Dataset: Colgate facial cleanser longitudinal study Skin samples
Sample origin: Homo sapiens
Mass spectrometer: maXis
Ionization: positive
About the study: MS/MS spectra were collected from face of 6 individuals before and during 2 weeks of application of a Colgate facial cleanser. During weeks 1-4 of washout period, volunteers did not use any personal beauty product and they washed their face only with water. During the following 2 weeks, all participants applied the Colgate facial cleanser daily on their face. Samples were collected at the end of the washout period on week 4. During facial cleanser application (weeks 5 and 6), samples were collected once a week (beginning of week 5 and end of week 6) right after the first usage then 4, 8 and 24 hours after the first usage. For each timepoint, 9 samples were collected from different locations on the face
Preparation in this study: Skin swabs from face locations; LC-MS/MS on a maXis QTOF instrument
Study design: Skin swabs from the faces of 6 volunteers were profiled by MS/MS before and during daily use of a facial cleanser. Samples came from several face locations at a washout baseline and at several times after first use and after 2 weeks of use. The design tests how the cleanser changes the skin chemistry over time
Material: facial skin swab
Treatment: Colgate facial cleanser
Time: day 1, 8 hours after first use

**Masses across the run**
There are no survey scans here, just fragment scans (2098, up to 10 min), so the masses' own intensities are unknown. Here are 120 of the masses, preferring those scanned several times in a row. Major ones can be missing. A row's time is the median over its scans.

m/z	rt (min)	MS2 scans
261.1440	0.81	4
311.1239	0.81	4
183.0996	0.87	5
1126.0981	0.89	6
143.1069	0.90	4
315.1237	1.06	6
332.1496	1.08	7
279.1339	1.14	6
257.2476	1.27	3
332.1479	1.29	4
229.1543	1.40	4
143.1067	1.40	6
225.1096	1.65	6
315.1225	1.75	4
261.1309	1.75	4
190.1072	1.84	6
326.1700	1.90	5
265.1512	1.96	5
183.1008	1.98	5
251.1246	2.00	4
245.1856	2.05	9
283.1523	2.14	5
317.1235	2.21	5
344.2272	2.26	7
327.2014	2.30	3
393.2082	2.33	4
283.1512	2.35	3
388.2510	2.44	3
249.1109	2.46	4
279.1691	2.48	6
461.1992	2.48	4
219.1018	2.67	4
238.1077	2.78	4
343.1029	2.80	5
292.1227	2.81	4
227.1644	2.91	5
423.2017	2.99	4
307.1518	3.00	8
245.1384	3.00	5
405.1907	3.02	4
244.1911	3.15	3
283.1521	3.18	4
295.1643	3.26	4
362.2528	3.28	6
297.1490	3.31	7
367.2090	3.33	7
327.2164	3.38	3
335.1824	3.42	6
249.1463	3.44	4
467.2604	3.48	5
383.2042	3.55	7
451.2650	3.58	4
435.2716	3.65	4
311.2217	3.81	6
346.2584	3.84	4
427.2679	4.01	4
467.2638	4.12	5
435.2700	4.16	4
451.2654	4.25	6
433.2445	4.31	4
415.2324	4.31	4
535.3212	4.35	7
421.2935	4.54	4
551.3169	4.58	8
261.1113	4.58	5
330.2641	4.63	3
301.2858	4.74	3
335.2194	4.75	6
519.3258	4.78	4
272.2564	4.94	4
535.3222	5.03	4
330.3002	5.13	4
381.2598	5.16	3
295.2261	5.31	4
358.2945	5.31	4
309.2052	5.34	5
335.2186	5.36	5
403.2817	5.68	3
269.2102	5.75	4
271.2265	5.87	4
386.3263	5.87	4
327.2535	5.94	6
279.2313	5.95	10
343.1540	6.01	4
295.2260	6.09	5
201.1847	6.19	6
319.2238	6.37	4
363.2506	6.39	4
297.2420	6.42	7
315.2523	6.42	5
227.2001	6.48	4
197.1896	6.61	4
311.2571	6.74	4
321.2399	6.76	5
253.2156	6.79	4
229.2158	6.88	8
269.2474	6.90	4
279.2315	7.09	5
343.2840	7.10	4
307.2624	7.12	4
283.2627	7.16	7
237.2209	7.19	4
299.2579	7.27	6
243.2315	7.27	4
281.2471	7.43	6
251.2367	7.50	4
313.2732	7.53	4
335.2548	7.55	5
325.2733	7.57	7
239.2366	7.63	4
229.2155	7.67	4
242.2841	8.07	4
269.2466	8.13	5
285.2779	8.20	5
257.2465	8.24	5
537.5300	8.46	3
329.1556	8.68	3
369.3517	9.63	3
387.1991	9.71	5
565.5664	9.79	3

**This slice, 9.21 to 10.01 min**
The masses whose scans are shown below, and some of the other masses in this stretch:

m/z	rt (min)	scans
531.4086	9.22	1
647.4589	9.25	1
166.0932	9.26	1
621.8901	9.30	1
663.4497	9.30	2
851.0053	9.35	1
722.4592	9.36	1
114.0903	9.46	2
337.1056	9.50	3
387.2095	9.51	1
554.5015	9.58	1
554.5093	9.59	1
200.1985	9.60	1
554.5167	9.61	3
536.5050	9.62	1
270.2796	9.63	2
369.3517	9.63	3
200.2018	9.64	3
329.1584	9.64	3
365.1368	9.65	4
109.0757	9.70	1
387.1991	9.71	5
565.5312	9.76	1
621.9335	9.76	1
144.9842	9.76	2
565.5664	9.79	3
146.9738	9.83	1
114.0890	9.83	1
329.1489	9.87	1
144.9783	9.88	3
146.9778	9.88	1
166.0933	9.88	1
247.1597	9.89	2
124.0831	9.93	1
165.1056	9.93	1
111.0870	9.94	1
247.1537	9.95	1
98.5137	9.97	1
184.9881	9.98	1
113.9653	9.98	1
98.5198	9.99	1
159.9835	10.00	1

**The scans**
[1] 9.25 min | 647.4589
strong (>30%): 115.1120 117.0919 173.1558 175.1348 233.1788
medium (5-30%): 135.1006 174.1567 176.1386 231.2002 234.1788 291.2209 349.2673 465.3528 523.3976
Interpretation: Fragments with one fitting formula: 135.1006 C6H15O3+, 117.0919 C6H13O2+.

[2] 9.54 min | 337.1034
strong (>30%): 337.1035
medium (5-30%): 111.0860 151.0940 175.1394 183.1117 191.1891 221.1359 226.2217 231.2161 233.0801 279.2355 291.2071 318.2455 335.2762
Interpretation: Best ion formula, uncertain: C18H18NaO5+. This scan alone may not settle the call.

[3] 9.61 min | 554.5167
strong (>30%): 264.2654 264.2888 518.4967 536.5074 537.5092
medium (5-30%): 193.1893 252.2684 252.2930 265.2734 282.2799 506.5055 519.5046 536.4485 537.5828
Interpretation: Likely formula C34H67NO4 ([M+H]+, ion C34H68NO4+). Estimated probability 0.84. Likely class: Sphingolipids.
Peak formulas, by exact mass: 252.2684 C17H34N+ | 282.2799 C18H36NO+ | 518.4967 C34H64NO2+ loss of 2 H2O | 536.5074 C34H66NO3+ loss of H2O

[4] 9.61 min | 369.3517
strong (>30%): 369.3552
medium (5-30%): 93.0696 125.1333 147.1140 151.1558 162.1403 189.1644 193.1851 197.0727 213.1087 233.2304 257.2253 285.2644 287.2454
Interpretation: Ion formula C27H45+; adduct and structure open. This scan alone may not settle the call.

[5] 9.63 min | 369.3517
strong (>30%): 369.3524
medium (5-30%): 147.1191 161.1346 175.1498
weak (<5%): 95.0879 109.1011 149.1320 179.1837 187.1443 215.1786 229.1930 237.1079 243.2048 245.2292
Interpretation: Ion formula C27H45+; adduct and structure open.

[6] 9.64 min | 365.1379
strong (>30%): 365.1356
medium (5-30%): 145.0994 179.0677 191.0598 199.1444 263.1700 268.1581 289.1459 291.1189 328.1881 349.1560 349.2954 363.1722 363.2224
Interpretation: Best ion formula, uncertain: C20H22NaO5+. This ion alone may not settle the call.

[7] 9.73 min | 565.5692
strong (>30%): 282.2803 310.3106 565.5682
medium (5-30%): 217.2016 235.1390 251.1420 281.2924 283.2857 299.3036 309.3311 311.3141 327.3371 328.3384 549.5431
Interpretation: [M+H]+ of C36H72N2O2; probably N-[2-(hexadecanoylamino)ethyl]octadecanamide, CCCCCCCCCCCCCCCCCC(=O)NCCNC(=O)CCCCCCCCCCCCCCC or a near isomer. This scan alone may not settle the call. Estimated probability 0.74.
Peak formulas, by exact mass: 282.2803 C18H36NO+ | 299.3036 C18H39N2O+ | 310.3106 C20H40NO+ | 327.3371 C20H43N2O+ | 565.5682 C36H73N2O2+ (precursor)

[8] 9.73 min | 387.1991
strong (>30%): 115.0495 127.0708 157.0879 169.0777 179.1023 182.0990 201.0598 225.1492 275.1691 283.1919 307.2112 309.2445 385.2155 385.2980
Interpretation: Mass differences fit C6H10O5 to 225.1492. Fragments with one fitting formula: 115.0495 C4H7N2O2+.

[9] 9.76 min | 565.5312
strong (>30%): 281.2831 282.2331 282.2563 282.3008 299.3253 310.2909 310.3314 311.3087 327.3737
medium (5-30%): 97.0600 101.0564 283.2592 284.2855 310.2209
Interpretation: Best ion formula, uncertain: C35H69N2O3+. This ion alone may not settle the call.

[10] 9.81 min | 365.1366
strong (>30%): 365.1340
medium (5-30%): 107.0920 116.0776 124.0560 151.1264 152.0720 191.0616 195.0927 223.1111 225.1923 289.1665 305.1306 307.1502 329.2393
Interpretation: Best ion formula, uncertain: C20H22NaO5+. This ion alone may not settle the call.

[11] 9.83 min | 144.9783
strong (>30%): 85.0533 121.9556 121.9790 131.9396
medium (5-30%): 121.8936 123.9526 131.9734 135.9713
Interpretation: Likely inorganic or metal-containing ion. This scan alone may not settle the call. Estimated probability 0.73.

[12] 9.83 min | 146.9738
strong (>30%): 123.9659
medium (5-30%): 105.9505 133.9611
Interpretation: Likely inorganic or metal-containing ion. Estimated probability 0.80.

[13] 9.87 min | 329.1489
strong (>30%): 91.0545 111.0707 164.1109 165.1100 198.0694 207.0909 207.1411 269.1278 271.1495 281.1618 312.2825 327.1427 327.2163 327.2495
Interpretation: Mass differences fit C2H4O2 to 269.1278. Fragments with one fitting formula: 91.0545 C7H7+. Often a marker: 91.0545 (benzyl or tropylium); isomers are possible.

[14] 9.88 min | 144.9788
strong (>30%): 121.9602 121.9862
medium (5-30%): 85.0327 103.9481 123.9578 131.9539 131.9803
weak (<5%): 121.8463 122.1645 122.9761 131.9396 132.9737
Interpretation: Likely inorganic or metal-containing ion. Estimated probability 0.80.

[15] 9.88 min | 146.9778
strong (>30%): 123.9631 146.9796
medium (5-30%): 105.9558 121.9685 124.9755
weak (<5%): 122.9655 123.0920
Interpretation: Likely inorganic or metal-containing ion. Estimated probability 0.80.

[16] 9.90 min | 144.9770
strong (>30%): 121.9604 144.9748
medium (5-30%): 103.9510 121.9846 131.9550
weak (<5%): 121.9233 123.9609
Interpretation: Likely inorganic or metal-containing ion. Estimated probability 0.80.

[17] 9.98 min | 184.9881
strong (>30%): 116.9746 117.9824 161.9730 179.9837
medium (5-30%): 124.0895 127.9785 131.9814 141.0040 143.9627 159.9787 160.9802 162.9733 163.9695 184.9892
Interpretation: Likely inorganic or metal-containing ion. This scan alone may not settle the call. Estimated probability 0.73.

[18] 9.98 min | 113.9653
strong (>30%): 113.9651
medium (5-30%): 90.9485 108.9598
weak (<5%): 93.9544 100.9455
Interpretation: Likely inorganic or metal-containing ion. This scan alone may not settle the call. Estimated probability 0.76.

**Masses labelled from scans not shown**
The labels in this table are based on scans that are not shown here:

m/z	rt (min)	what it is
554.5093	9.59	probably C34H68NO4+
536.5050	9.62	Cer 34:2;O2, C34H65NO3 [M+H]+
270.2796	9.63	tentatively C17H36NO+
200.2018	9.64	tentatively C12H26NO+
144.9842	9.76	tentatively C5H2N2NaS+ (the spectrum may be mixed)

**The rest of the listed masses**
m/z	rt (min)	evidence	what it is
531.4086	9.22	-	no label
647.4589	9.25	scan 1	no label
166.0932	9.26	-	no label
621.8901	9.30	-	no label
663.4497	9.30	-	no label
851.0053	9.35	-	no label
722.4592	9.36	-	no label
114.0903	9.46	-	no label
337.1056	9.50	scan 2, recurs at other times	tentatively C18H18NaO5+ (perhaps background, or a peak's tail)
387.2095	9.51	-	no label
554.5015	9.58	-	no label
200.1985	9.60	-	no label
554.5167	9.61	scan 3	probably C34H67NO4 [M+H]+
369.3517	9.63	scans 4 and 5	probably C27H45+
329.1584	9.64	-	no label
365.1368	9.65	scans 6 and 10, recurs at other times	tentatively C20H22NaO5+ (perhaps background, or a peak's tail)
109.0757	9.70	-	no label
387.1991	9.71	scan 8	no label
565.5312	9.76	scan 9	tentatively C35H69N2O3+
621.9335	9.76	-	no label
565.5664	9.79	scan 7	likely N-[2-(hexadecanoylamino)ethyl]octadecanamide or an isomer, C36H72N2O2 [M+H]+, usually a lab contaminant
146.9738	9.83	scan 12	probably an inorganic or metal-containing ion
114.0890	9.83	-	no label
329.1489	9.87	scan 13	no label
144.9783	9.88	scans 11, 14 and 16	probably an inorganic or metal-containing ion
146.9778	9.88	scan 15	probably an inorganic or metal-containing ion
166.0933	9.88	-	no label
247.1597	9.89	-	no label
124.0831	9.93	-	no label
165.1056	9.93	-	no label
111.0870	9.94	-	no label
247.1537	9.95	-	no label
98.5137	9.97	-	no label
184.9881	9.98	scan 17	probably an inorganic or metal-containing ion
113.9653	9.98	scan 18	probably an inorganic or metal-containing ion
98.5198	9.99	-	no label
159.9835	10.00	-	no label